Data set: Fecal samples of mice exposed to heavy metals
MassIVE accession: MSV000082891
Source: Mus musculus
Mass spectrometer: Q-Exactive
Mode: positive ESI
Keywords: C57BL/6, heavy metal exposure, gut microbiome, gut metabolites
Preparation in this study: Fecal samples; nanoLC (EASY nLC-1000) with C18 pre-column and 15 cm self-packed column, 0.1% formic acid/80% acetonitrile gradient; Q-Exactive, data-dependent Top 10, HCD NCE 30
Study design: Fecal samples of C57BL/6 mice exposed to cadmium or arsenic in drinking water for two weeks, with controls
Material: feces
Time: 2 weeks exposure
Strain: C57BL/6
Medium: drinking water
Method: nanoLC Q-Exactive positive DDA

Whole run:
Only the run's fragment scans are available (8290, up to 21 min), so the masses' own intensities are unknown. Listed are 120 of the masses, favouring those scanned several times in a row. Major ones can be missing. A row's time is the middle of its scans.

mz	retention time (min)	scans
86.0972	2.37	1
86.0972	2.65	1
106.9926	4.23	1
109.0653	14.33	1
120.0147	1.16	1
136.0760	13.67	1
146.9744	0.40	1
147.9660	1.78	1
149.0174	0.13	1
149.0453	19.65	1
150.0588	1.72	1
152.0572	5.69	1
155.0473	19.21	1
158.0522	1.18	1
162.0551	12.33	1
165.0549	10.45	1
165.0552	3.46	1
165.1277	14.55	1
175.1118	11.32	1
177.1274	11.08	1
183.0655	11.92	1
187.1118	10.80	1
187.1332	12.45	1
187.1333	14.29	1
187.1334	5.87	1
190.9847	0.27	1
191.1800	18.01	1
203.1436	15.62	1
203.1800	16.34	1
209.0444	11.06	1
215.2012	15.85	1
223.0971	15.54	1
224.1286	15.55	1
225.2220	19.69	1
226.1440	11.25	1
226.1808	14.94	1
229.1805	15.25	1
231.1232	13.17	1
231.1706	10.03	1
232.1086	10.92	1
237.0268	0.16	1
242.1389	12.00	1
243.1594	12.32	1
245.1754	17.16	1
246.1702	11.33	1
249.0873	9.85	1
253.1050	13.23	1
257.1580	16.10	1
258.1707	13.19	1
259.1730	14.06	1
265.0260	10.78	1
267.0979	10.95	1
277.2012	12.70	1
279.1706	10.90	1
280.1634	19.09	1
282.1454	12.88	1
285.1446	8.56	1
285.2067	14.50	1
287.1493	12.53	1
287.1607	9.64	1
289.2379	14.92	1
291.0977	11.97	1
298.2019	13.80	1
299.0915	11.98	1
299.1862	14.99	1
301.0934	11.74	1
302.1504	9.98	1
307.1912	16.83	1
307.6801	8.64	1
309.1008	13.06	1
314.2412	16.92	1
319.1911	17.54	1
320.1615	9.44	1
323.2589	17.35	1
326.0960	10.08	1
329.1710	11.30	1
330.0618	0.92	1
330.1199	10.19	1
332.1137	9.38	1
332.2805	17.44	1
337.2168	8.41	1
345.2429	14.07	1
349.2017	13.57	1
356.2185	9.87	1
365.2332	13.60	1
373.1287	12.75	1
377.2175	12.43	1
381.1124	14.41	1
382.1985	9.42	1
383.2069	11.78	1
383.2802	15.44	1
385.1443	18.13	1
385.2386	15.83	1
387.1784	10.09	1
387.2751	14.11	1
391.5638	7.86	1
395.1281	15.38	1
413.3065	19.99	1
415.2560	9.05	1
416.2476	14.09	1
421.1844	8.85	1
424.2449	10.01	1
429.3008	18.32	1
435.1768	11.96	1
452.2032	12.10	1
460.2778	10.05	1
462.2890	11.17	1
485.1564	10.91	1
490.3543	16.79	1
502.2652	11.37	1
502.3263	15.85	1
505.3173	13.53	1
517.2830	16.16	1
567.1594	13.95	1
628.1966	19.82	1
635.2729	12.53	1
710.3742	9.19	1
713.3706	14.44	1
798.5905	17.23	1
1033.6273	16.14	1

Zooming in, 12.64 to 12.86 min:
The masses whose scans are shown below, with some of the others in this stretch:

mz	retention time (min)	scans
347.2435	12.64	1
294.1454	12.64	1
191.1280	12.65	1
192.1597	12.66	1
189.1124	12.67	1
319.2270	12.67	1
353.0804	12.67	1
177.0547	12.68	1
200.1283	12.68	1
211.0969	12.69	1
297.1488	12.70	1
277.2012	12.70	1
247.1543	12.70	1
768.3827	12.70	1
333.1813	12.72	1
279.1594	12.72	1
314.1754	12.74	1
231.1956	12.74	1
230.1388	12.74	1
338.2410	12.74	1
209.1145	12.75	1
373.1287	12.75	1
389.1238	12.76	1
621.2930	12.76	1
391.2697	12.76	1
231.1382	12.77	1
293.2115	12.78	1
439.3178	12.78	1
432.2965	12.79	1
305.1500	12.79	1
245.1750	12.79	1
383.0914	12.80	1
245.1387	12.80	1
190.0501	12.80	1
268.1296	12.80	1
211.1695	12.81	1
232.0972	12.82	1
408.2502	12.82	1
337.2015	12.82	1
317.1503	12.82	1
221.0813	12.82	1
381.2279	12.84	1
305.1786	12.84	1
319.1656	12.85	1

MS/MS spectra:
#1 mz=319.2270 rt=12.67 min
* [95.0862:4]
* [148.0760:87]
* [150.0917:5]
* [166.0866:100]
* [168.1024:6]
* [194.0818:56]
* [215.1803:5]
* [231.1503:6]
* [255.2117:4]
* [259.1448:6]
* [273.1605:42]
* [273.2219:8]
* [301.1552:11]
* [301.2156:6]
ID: The ion is C20H31O3+. This scan alone may not settle the call. Much of the strong signal is not assigned to this ion.

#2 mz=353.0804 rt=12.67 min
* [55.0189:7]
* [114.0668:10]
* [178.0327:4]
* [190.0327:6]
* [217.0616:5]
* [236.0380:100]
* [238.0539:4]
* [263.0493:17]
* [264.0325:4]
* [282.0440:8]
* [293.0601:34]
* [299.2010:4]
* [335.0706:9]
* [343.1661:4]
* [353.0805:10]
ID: Ion formula probably C15H17N2O6S+. This scan alone may not settle the call.
Fragment ions: 55.0189 = C3H3O+ | 178.0327 = C9H8NOS+ (C6H9NO5 lost) | 190.0327 = C10H8NOS+ (C5H9NO5 lost) | 217.0616 = C11H9N2O3+ (C4H8O3S lost) | 236.0380 = C11H10NO3S+ (C4H7NO3 lost) | 238.0539 = C11H12NO3S+ (C4H5NO3 lost) | 263.0493 = C12H11N2O3S+ (C3H6O3 lost) | 282.0440 = C12H12NO5S+ (C3H5NO lost) | 293.0601 = C13H13N2O4S+ (C2H4O2 lost) | 335.0706 = C15H15N2O5S+ (H2O lost) | 353.0805 = C15H17N2O6S+ (precursor)

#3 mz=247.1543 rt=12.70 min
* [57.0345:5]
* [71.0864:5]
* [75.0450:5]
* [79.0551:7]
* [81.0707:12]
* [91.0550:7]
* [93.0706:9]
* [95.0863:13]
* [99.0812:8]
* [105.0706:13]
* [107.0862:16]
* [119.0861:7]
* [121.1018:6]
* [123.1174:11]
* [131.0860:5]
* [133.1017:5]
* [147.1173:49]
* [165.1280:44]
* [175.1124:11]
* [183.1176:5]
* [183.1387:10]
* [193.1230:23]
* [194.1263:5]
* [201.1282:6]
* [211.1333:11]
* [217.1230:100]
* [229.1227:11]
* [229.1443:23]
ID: C12H23O5+; most likely C12H22O5 as [M+H]+. No structure assigned.
Fragment ions: 57.0345 = C3H5O+ (C9H18O4 lost) | 71.0864 = C5H11+ (C7H12O5 lost) | 75.0450 = C3H7O2+ (C9H16O3 lost) | 79.0551 = C6H7+ | 81.0707 = C6H9+ (C6H14O5 lost) | 91.0550 = C7H7+ | 93.0706 = C7H9+ | 95.0863 = C7H11+ (C5H12O5 lost) | 99.0812 = C6H11O+ (C6H12O4 lost) | 105.0706 = C8H9+ | 107.0862 = C8H11+ | 119.0861 = C9H11+ | 121.1018 = C9H13+ | 123.1174 = C9H15+ (C3H8O5 lost) | 131.0860 = C10H11+ | 133.1017 = C10H13+ | 147.1173 = C11H15+ | 165.1280 = C11H17O+ | 175.1124 = C12H15O+ | 183.1387 = C11H19O2+ (CH2O2 + H2O lost) | 193.1230 = C12H17O2+ (3 H2O lost) | 211.1333 = C12H19O3+ (2 H2O lost) | 229.1443 = C12H21O4+ (H2O lost)

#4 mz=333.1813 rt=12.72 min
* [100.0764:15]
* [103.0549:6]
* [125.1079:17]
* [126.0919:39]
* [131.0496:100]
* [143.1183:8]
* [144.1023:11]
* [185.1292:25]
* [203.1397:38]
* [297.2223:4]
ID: C18H25N2O4+; most likely C18H24N2O4 as [M+H]+. No structure assigned. Class: Cinnamic acids and derivatives.
Fragment ions: 100.0764 = C5H10NO+ | 103.0549 = C8H7+ | 125.1079 = C7H13N2+ | 126.0919 = C7H12NO+ | 131.0496 = C9H7O+ | 143.1183 = C7H15N2O+ (C11H10O3 lost) | 144.1023 = C7H14NO2+ (C11H11NO2 lost) | 185.1292 = C9H17N2O2+ (C9H8O2 lost) | 203.1397 = C9H19N2O3+ (C9H6O lost)

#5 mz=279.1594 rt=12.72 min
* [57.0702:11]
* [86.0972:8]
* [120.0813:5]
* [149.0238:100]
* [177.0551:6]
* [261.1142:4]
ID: C16H23O4+; most likely C16H22O4 as [M+H]+. No structure assigned. Class: Benzene and substituted derivatives.
Fragment ions: 57.0702 = C4H9+ | 149.0238 = C8H5O3+ (C8H18O lost) | 177.0551 = C10H9O3+ (C6H14O lost)
Possible structures for C16H22O4 [M+H]+ (probability): Octyl hydrogen phthalate, CCCCCCCCOC(=O)c1ccccc1C(=O)O: 0.10 | Diisobutyl phthalate, CC(C)COC(=O)c1ccccc1C(=O)OCC(C)C: 0.07 | Dibutyl phthalate, CCCCOC(=O)c1ccccc1C(=O)OCCCC: 0.04 | not listed: 0.79

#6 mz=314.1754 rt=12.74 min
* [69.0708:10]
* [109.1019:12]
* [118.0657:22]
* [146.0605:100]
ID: The ion is C19H24NO3+.
Fragment ions: 69.0708 = C5H9+ | 109.1019 = C8H13+ | 118.0657 = C8H8N+ (C11H16O3 lost) | 146.0605 = C9H8NO+ (C10H16O2 lost)

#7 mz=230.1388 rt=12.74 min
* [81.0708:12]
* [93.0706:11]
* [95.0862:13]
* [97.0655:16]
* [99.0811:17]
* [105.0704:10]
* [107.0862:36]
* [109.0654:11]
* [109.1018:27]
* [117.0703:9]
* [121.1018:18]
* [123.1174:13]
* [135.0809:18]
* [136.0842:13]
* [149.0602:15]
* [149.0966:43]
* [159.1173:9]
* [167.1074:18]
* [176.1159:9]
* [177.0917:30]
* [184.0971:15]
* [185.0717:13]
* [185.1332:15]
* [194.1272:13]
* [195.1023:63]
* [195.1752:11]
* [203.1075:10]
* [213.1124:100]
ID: The ion is C11H20NO4+.
Fragment ions: 81.0708 = C6H9+ (C5H11NO4 lost) | 93.0706 = C7H9+ (C4H11NO4 lost) | 95.0862 = C7H11+ (C4H9NO4 lost) | 97.0655 = C6H9O+ (C5H11NO3 lost) | 99.0811 = C6H11O+ (C5H9NO3 lost) | 105.0704 = C8H9+ | 107.0862 = C8H11+ (C3H9NO4 lost) | 109.0654 = C7H9O+ (C4H11NO3 lost) | 109.1018 = C8H13+ (C3H7NO4 lost) | 117.0703 = C9H9+ | 121.1018 = C9H13+ (C2H7NO4 lost) | 123.1174 = C9H15+ (C2H5NO4 lost) | 135.0809 = C9H11O+ | 149.0602 = C9H9O2+ | 149.0966 = C10H13O+ | 167.1074 = C10H15O2+ (CH5NO2 lost) | 177.0917 = C11H13O2+ (2 H2O + NH3 lost) | 184.0971 = C9H14NO3+ (C2H6O lost) | 195.1023 = C11H15O3+ (H2O + NH3 lost) | 213.1124 = C11H17O4+ (NH3 lost)

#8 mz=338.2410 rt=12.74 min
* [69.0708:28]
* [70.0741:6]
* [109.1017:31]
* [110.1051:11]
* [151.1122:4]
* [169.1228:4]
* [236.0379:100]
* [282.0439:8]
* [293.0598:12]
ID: Small ions: 109.1017 C8H13+, 69.0708 C5H9+. Formula: undetermined. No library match.

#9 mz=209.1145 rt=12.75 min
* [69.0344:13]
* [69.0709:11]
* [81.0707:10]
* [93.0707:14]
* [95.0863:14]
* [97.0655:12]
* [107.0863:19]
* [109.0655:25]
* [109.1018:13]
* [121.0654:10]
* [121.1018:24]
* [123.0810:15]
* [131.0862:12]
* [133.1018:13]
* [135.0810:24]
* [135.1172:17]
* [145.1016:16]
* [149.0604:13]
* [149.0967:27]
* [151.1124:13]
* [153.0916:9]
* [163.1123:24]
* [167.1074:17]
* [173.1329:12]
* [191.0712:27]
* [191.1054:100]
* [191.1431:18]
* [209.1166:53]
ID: C10H18NaO3+; most likely C10H18O3 as [M+Na]+. No structure assigned. Another ion of the same compound would help confirm this.
Fragment ions: 69.0344 = C4H5O+ (C6H13NaO2 lost) | 69.0709 = C5H9+ (C5H9NaO3 lost) | 81.0707 = C6H9+ (C4H9NaO3 lost) | 93.0707 = C7H9+ | 95.0863 = C7H11+ (C3H7NaO3 lost) | 97.0655 = C6H9O+ (C4H9NaO2 lost) | 107.0863 = C8H11+ | 109.0655 = C7H9O+ | 109.1018 = C8H13+ (C2H5NaO3 lost) | 121.0654 = C8H9O+ | 121.1018 = C9H13+ | 123.0810 = C8H11O+ | 131.0862 = C10H11+ | 133.1018 = C10H13+ | 135.0810 = C9H11O+ | 135.1172 = C10H15+ | 149.0967 = C10H13O+ | 151.1124 = C10H15O+ | 153.0916 = C9H13O2+ | 167.1074 = C10H15O2+ | 191.1054 = C10H16NaO2+ (H2O lost) | 209.1166 = C10H18NaO3+ (precursor)

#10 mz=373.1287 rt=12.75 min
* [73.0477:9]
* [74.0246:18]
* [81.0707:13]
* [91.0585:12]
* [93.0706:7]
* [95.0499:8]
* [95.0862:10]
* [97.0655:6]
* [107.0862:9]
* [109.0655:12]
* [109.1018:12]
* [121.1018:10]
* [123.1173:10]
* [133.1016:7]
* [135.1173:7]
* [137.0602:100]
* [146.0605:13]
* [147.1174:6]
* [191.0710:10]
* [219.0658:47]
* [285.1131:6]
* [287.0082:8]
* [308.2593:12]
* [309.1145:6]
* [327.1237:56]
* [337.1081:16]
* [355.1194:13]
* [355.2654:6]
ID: C20H21O7+; most likely C20H20O7 as [M+H]+. No structure assigned.
Fragment ions: 81.0707 = C6H9+ | 93.0706 = C7H9+ | 95.0499 = C6H7O+ | 95.0862 = C7H11+ | 97.0655 = C6H9O+ | 107.0862 = C8H11+ | 109.0655 = C7H9O+ | 109.1018 = C8H13+ | 121.1018 = C9H13+ | 123.1173 = C9H15+ | 133.1016 = C10H13+ | 135.1173 = C10H15+ | 137.0602 = C8H9O2+ | 147.1174 = C11H15+ | 191.0710 = C11H11O3+ (C9H10O4 lost) | 219.0658 = C12H11O4+ (C8H10O3 lost) | 285.1131 = C17H17O4+ (C3H4O3 lost) | 309.1145 = C19H17O4+ (CH2O2 + H2O lost) | 327.1237 = C19H19O5+ (CH2O2 lost) | 337.1081 = C20H17O5+ (2 H2O lost) | 355.1194 = C20H19O6+ (H2O lost)

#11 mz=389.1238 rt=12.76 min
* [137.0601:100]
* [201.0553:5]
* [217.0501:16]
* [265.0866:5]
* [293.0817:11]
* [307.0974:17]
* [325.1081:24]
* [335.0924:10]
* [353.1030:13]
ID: C20H21O8+; most likely C20H20O8 as [M+H]+. No structure assigned.
Fragment ions: 137.0601 = C8H9O2+ | 201.0553 = C12H9O3+ (C8H12O5 lost) | 217.0501 = C12H9O4+ (C8H12O4 lost) | 265.0866 = C17H13O3+ (C3H8O5 lost) | 293.0817 = C18H13O4+ | 307.0974 = C19H15O4+ | 325.1081 = C19H17O5+ (CH2O2 + H2O lost) | 335.0924 = C20H15O5+ (3 H2O lost) | 353.1030 = C20H17O6+ (2 H2O lost)

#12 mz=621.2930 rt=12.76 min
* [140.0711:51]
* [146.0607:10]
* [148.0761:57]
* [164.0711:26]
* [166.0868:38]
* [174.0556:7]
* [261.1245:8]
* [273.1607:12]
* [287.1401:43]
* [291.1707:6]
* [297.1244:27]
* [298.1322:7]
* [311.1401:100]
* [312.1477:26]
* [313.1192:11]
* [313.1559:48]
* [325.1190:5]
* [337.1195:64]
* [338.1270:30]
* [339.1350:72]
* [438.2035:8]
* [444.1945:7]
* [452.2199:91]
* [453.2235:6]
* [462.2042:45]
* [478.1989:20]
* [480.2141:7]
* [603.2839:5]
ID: C33H41N4O8+; most likely C33H40N4O8 as [M+H]+. No structure assigned. Class: Tetrapyrroles and derivatives.
Fragment ions: 140.0711 = C7H10NO2+ | 146.0607 = C9H8NO+ | 148.0761 = C9H10NO+ | 164.0711 = C9H10NO2+ | 166.0868 = C9H12NO2+ | 174.0556 = C10H8NO2+ | 261.1245 = C14H17N2O3+ | 273.1607 = C16H21N2O2+ | 287.1401 = C16H19N2O3+ | 291.1707 = C16H23N2O3+ | 297.1244 = C17H17N2O3+ | 311.1401 = C18H19N2O3+ | 312.1477 = C18H20N2O3+• | 313.1192 = C17H17N2O4+ | 313.1559 = C18H21N2O3+ | 325.1190 = C18H17N2O4+ | 337.1195 = C19H17N2O4+ | 338.1270 = C16H20NO7+ | 339.1350 = C19H19N2O4+ | 438.2035 = C24H28N3O5+ (C9H13NO3 lost) | 444.1945 = C26H26N3O4+ (C7H15NO4 lost) | 452.2199 = C25H30N3O5+ (C8H11NO3 lost) | 462.2042 = C26H28N3O5+ (C7H13NO3 lost) | 478.1989 = C26H28N3O6+ (C7H13NO2 lost) | 480.2141 = C26H30N3O6+ (C7H11NO2 lost) | 603.2839 = C33H39N4O7+ (H2O lost)

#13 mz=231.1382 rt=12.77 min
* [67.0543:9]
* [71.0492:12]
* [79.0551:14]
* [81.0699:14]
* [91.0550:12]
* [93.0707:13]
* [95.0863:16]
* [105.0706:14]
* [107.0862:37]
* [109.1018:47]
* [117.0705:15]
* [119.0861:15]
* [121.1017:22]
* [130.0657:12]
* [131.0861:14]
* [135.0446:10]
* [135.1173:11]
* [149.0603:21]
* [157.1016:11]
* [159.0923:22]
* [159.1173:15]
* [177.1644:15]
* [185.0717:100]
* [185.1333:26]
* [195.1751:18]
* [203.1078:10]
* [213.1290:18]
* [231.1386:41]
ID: The ion is C15H19O2+.
Fragment ions: 67.0543 = C5H7+ (C10H12O2 lost) | 71.0492 = C4H7O+ (C11H12O lost) | 79.0551 = C6H7+ (C9H12O2 lost) | 81.0699 = C6H9+ (C9H10O2 lost) | 91.0550 = C7H7+ (C8H12O2 lost) | 93.0707 = C7H9+ (C8H10O2 lost) | 95.0863 = C7H11+ (C8H8O2 lost) | 105.0706 = C8H9+ (C7H10O2 lost) | 107.0862 = C8H11+ (C7H8O2 lost) | 109.1018 = C8H13+ (C7H6O2 lost) | 117.0705 = C9H9+ (C6H10O2 lost) | 119.0861 = C9H11+ (C6H8O2 lost) | 121.1017 = C9H13+ (C6H6O2 lost) | 131.0861 = C10H11+ (C5H8O2 lost) | 135.0446 = C8H7O2+ (C7H12 lost) | 135.1173 = C10H15+ (C5H4O2 lost) | 149.0603 = C9H9O2+ (C6H10 lost) | 157.1016 = C12H13+ (C3H6O2 lost) | 159.1173 = C12H15+ (C3H4O2 lost) | 185.1333 = C14H17+ (CH2O2 lost) | 203.1078 = C13H15O2+ (C2H4 lost) | 213.1290 = C15H17O+ (H2O lost) | 231.1386 = C15H19O2+ (precursor)

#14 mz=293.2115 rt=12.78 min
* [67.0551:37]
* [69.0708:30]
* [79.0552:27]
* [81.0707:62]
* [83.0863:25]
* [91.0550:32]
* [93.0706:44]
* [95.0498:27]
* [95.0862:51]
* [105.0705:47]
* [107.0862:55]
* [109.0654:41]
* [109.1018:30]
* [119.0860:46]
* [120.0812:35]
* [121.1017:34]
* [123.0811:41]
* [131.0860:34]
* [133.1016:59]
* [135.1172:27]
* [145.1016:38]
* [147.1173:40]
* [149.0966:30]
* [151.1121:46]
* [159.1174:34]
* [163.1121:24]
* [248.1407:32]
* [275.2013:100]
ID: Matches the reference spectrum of FA 18:2;O3: C18H32O5, ion [M+H-2H2O]+. Only the carbons, unsaturation and extra oxygens of the chain are known. (fatty acid).
Fragment ions: 67.0551 = C5H7+ | 69.0708 = C5H9+ | 79.0552 = C6H7+ | 81.0707 = C6H9+ | 83.0863 = C6H11+ | 91.0550 = C7H7+ | 93.0706 = C7H9+ | 95.0498 = C6H7O+ (C12H22O2 lost) | 95.0862 = C7H11+ (C11H18O3 lost) | 105.0705 = C8H9+ (C10H20O3 lost) | 107.0862 = C8H11+ (C10H18O3 lost) | 109.0654 = C7H9O+ (C11H20O2 lost) | 109.1018 = C8H13+ (C10H16O3 lost) | 119.0860 = C9H11+ (C9H18O3 lost) | 121.1017 = C9H13+ (C9H16O3 lost) | 123.0811 = C8H11O+ (C10H18O2 lost) | 131.0860 = C10H11+ (C8H18O3 lost) | 133.1016 = C10H13+ (C8H16O3 lost) | 135.1172 = C10H15+ (C8H14O3 lost) | 145.1016 = C11H13+ (C7H16O3 lost) | 147.1173 = C11H15+ (C7H14O3 lost) | 149.0966 = C10H13O+ (C8H16O2 lost) | 151.1121 = C10H15O+ (C8H14O2 lost) | 159.1174 = C12H15+ (C6H14O3 lost) | 163.1121 = C11H15O+ (C7H14O2 lost) | 275.2013 = C18H27O2+ (H2O lost)

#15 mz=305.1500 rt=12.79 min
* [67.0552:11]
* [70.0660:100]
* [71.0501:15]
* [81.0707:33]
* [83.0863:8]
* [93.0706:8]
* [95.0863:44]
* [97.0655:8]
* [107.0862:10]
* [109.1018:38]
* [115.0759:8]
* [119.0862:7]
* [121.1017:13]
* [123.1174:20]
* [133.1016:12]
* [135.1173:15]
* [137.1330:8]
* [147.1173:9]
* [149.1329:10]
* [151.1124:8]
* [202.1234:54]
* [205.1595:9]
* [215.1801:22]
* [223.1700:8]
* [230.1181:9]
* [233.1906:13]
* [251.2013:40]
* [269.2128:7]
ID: C16H21N2O4+; most likely C16H20N2O4 as [M+H]+. No structure assigned.
Fragment ions: 67.0552 = C5H7+ | 70.0660 = C4H8N+ | 71.0501 = C4H7O+ | 81.0707 = C6H9+ | 83.0863 = C6H11+ | 93.0706 = C7H9+ | 95.0863 = C7H11+ | 97.0655 = C6H9O+ | 107.0862 = C8H11+ (C8H10N2O4 lost) | 109.1018 = C8H13+ (C8H8N2O4 lost) | 115.0759 = C6H11O2+ (C10H10N2O2 lost) | 119.0862 = C9H11+ (C7H10N2O4 lost) | 121.1017 = C9H13+ (C7H8N2O4 lost) | 123.1174 = C9H15+ (C7H6N2O4 lost) | 133.1016 = C10H13+ (C6H8N2O4 lost) | 135.1173 = C10H15+ (C6H6N2O4 lost) | 137.1330 = C10H17+ (C6H4N2O4 lost) | 147.1173 = C11H15+ (C5H6N2O4 lost) | 149.1329 = C11H17+ (C5H4N2O4 lost) | 151.1124 = C10H15O+ (C6H6N2O3 lost) | 202.1234 = C13H16NO+ (C3H5NO3 lost) | 205.1595 = C14H21O+ (C2N2O3 lost) | 230.1181 = C14H16NO2+ (C2H5NO2 lost)

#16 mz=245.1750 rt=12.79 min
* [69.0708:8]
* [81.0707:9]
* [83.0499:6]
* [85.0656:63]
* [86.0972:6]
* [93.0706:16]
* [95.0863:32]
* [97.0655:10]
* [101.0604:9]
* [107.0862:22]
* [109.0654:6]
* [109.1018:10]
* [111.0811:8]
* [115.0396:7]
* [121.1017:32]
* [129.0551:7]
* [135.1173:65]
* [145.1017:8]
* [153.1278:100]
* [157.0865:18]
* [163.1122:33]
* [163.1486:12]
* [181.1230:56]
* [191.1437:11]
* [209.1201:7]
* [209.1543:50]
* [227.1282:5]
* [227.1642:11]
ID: C13H25O4+; most likely C13H24O4 as [M+H]+. No structure assigned.
Fragment ions: 69.0708 = C5H9+ (C8H16O4 lost) | 81.0707 = C6H9+ (C7H16O4 lost) | 83.0499 = C5H7O+ (C8H18O3 lost) | 85.0656 = C5H9O+ (C8H16O3 lost) | 93.0706 = C7H9+ | 95.0863 = C7H11+ (C6H14O4 lost) | 97.0655 = C6H9O+ (C7H16O3 lost) | 101.0604 = C5H9O2+ (C8H16O2 lost) | 107.0862 = C8H11+ | 109.0654 = C7H9O+ | 109.1018 = C8H13+ (C5H12O4 lost) | 111.0811 = C7H11O+ (C6H14O3 lost) | 115.0396 = C5H7O3+ (C8H18O lost) | 121.1017 = C9H13+ | 129.0551 = C6H9O3+ (C7H16O lost) | 135.1173 = C10H15+ | 145.1017 = C11H13+ | 153.1278 = C10H17O+ (C3H8O3 lost) | 157.0865 = C8H13O3+ (C5H12O lost) | 163.1122 = C11H15O+ | 163.1486 = C12H19+ | 181.1230 = C11H17O2+ | 191.1437 = C13H19O+ (3 H2O lost) | 209.1543 = C13H21O2+ (2 H2O lost)
Possible structures for C13H24O4 [M+H]+ (probability): Brassylic acid, O=C(O)CCCCCCCCCCCC(=O)O: 0.07 | Trihomononactic acid, CCCC(O)C(C)C1CCC(C(C)C(=O)O)O1: 0.04 | not listed: 0.89

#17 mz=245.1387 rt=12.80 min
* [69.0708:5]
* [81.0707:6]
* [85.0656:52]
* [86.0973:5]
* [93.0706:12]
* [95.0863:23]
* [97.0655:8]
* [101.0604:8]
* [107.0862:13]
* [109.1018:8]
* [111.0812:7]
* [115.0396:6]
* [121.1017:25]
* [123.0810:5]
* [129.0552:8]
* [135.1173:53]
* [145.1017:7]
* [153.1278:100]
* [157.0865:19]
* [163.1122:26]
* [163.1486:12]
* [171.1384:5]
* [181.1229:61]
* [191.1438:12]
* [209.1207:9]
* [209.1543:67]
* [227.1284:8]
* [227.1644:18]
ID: C12H21O5+; most likely C12H20O5 as [M+H]+. No structure assigned.
Fragment ions: 69.0708 = C5H9+ (C7H12O5 lost) | 81.0707 = C6H9+ (C6H12O5 lost) | 85.0656 = C5H9O+ (C7H12O4 lost) | 93.0706 = C7H9+ (C5H12O5 lost) | 95.0863 = C7H11+ (C5H10O5 lost) | 97.0655 = C6H9O+ (C6H12O4 lost) | 101.0604 = C5H9O2+ (C7H12O3 lost) | 107.0862 = C8H11+ (C4H10O5 lost) | 109.1018 = C8H13+ (C4H8O5 lost) | 111.0812 = C7H11O+ (C5H10O4 lost) | 115.0396 = C5H7O3+ (C7H14O2 lost) | 121.1017 = C9H13+ (C3H8O5 lost) | 123.0810 = C8H11O+ (C4H10O4 lost) | 129.0552 = C6H9O3+ (C6H12O2 lost) | 135.1173 = C10H15+ (C2H6O5 lost) | 145.1017 = C11H13+ | 153.1278 = C10H17O+ (C2H4O4 lost) | 157.0865 = C8H13O3+ (C4H8O2 lost) | 163.1122 = C11H15O+ | 171.1384 = C10H19O2+ (C2H2O3 lost) | 181.1229 = C11H17O2+ (CH2O2 + H2O lost) | 227.1284 = C12H19O4+ (H2O lost)

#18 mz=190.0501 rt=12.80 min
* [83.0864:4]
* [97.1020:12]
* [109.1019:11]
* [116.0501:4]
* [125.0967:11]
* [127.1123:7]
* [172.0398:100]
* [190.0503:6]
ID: C10H8NO3+; most likely C10H7NO3 as [M+H]+. No structure assigned.
Fragment ions: 116.0501 = C8H6N+ (C2H2O3 lost) | 172.0398 = C10H6NO2+ (H2O lost) | 190.0503 = C10H8NO3+ (precursor)

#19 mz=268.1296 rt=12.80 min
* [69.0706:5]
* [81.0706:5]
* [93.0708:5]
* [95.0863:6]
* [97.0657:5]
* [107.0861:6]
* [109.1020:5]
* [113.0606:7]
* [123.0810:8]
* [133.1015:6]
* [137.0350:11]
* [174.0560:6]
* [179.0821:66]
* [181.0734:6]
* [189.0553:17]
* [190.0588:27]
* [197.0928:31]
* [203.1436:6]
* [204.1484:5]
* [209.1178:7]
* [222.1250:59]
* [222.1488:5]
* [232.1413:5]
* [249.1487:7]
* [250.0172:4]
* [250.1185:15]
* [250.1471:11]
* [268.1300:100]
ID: C12H18N3O4+; most likely C12H17N3O4 as [M+H]+. No structure assigned.
Fragment ions: 69.0706 = C5H9+ (C7H9N3O4 lost) | 81.0706 = C6H9+ (C6H9N3O4 lost) | 93.0708 = C7H9+ (C5H9N3O4 lost) | 95.0863 = C7H11+ (C5H7N3O4 lost) | 97.0657 = C6H9O+ (C6H9N3O3 lost) | 107.0861 = C8H11+ (C4H7N3O4 lost) | 109.1020 = C8H13+ (C4H5N3O4 lost) | 113.0606 = C6H9O2+ (C6H9N3O2 lost) | 123.0810 = C8H11O+ (C4H7N3O3 lost) | 133.1015 = C10H13+ (C2H5N3O4 lost) | 137.0350 = C6H5N2O2+ (C6H13NO2 lost) | 174.0560 = C10H8NO2+ | 179.0821 = C9H11N2O2+ (C3H7NO2 lost) | 189.0553 = C11H9O3+ | 197.0928 = C9H13N2O3+ (C3H5NO lost) | 222.1250 = C11H16N3O2+ (CH2O2 lost) | 268.1300 = C12H18N3O4+ (precursor)

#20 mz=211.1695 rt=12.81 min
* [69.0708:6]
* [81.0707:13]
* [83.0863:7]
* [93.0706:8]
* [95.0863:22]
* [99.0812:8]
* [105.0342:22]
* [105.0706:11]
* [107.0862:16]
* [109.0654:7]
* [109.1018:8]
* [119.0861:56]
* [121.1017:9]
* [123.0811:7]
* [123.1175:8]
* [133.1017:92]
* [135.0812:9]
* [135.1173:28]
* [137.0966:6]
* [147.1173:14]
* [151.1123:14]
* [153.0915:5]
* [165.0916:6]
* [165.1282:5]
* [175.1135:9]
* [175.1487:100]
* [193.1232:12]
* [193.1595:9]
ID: C13H23O2+; most likely C13H22O2 as [M+H]+. No structure assigned.
Fragment ions: 69.0708 = C5H9+ (C8H14O2 lost) | 81.0707 = C6H9+ (C7H14O2 lost) | 83.0863 = C6H11+ (C7H12O2 lost) | 93.0706 = C7H9+ (C6H14O2 lost) | 95.0863 = C7H11+ (C6H12O2 lost) | 99.0812 = C6H11O+ (C7H12O lost) | 105.0706 = C8H9+ | 107.0862 = C8H11+ (C5H12O2 lost) | 109.0654 = C7H9O+ (C6H14O lost) | 109.1018 = C8H13+ (C5H10O2 lost) | 121.1017 = C9H13+ (C4H10O2 lost) | 123.0811 = C8H11O+ (C5H12O lost) | 123.1175 = C9H15+ (C4H8O2 lost) | 133.1017 = C10H13+ | 135.1173 = C10H15+ (C3H8O2 lost) | 137.0966 = C9H13O+ (C4H10O lost) | 147.1173 = C11H15+ | 151.1123 = C10H15O+ (C3H8O lost) | 153.0915 = C9H13O2+ (C4H10 lost) | 165.1282 = C11H17O+ (C2H6O lost) | 175.1487 = C13H19+ (2 H2O lost) | 193.1595 = C13H21O+ (H2O lost)

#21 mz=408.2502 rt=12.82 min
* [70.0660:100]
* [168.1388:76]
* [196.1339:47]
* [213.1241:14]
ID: C21H34N3O5+; most likely C21H33N3O5 as [M+H]+. No structure assigned.
Fragment ions: 70.0660 = C4H8N+ | 168.1388 = C10H18NO+ | 196.1339 = C11H18NO2+ | 213.1241 = C10H17N2O3+ (C11H17NO2 lost)
Possible structures for C21H33N3O5 [M+H]+ (probability): CC(C)CCC(=O)N1CCCC1C(=O)N1CCCC1C(=O)N1CCCC1C(=O)O (in silico): 0.20 | not listed: 0.80

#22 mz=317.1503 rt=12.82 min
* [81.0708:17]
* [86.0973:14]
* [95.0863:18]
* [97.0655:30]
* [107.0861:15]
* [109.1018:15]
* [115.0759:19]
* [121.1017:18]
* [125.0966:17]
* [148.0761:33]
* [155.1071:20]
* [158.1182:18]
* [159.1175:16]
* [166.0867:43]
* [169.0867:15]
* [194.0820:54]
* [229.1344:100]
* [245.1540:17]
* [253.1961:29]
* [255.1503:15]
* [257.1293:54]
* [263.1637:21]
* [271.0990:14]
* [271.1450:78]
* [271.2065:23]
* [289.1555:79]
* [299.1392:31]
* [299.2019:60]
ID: C17H21N2O4+; most likely C17H20N2O4 as [M+H]+. No structure assigned.
Fragment ions: 81.0708 = C6H9+ | 86.0973 = C5H12N+ | 95.0863 = C7H11+ | 97.0655 = C6H9O+ | 107.0861 = C8H11+ | 109.1018 = C8H13+ | 115.0759 = C6H11O2+ | 121.1017 = C9H13+ (C8H8N2O4 lost) | 125.0966 = C8H13O+ (C9H8N2O3 lost) | 148.0761 = C9H10NO+ (C8H11NO3 lost) | 155.1071 = C9H15O2+ (C8H6N2O2 lost) | 158.1182 = C8H16NO2+ (C9H5NO2 lost) | 159.1175 = C12H15+ (C5H6N2O4 lost) | 166.0867 = C9H12NO2+ (C8H9NO2 lost) | 169.0867 = C9H13O3+ (C8H8N2O lost) | 194.0820 = C10H12NO3+ (C7H9NO lost) | 229.1344 = C14H17N2O+ (C3H4O3 lost) | 245.1540 = C16H21O2+ (CN2O2 lost) | 255.1503 = C16H19N2O+ (CH2O3 lost) | 257.1293 = C15H17N2O2+ (C2H4O2 lost) | 271.0990 = C16H15O4+ (CH6N2 lost) | 271.1450 = C16H19N2O2+ (CH2O2 lost) | 289.1555 = C16H21N2O3+ (CO lost)

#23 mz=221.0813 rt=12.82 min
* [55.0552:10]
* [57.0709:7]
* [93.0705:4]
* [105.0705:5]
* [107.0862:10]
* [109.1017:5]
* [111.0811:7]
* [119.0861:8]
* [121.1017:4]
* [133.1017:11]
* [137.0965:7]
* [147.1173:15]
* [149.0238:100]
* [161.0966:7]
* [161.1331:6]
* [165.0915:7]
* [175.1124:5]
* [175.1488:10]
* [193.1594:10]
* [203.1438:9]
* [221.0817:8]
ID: The ion is C12H13O4+.
Fragment ions: 55.0552 = C4H7+ (C8H6O4 lost) | 57.0709 = C4H9+ (C8H4O4 lost) | 93.0705 = C7H9+ (C5H4O4 lost) | 105.0705 = C8H9+ (C4H4O4 lost) | 107.0862 = C8H11+ (C4H2O4 lost) | 119.0861 = C9H11+ (C3H2O4 lost) | 121.1017 = C9H13+ (C3O4 lost) | 133.1017 = C10H13+ (C2O4 lost) | 137.0965 = C9H13O+ (C3O3 lost) | 149.0238 = C8H5O3+ (C4H8O lost) | 165.0915 = C10H13O2+ (C2O2 lost) | 221.0817 = C12H13O4+ (precursor)

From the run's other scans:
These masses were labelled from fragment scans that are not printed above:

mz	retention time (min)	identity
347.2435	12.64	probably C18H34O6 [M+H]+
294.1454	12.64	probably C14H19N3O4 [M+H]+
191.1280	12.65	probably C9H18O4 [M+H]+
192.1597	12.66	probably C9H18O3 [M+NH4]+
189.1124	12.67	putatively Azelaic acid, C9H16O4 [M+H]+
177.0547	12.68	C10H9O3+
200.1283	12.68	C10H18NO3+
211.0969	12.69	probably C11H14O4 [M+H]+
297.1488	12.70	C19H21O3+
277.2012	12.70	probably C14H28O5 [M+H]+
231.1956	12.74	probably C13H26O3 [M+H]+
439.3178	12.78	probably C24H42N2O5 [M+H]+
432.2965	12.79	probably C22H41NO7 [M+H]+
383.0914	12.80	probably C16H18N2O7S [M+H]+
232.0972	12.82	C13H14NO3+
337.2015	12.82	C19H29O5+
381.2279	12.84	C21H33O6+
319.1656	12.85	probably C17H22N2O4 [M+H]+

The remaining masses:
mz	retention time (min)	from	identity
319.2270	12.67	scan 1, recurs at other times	probably C20H31O3+ (the spectrum may be mixed) (perhaps background, or a peak's tail)
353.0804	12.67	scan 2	tentatively C15H17N2O6S+
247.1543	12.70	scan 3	probably C12H22O5 [M+H]+
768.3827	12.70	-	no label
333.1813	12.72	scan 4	probably C18H24N2O4 [M+H]+
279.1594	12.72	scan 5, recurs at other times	probably C16H22O4 [M+H]+ (perhaps background, or a peak's tail)
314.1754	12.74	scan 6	C19H24NO3+
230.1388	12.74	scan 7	C11H20NO4+
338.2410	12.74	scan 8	no label
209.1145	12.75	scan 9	probably C10H18O3 [M+Na]+
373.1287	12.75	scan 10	probably C20H20O7 [M+H]+
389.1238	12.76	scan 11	probably C20H20O8 [M+H]+
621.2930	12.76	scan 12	probably C33H40N4O8 [M+H]+
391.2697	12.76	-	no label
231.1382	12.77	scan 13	C15H19O2+
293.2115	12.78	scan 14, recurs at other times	putatively FA 18:2;O3, C18H32O5 [M+H-2H2O]+ (perhaps background, or a peak's tail)
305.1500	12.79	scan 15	probably C16H20N2O4 [M+H]+
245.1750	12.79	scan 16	probably C13H24O4 [M+H]+
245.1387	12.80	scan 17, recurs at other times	probably C12H20O5 [M+H]+ (perhaps background, or a peak's tail)
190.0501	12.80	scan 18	probably C10H7NO3 [M+H]+
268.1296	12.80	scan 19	probably C12H17N3O4 [M+H]+
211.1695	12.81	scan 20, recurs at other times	probably C13H22O2 [M+H]+ (perhaps background, or a peak's tail)
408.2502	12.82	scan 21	probably C21H33N3O5 [M+H]+
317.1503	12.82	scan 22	probably C17H20N2O4 [M+H]+
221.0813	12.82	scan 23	C12H13O4+
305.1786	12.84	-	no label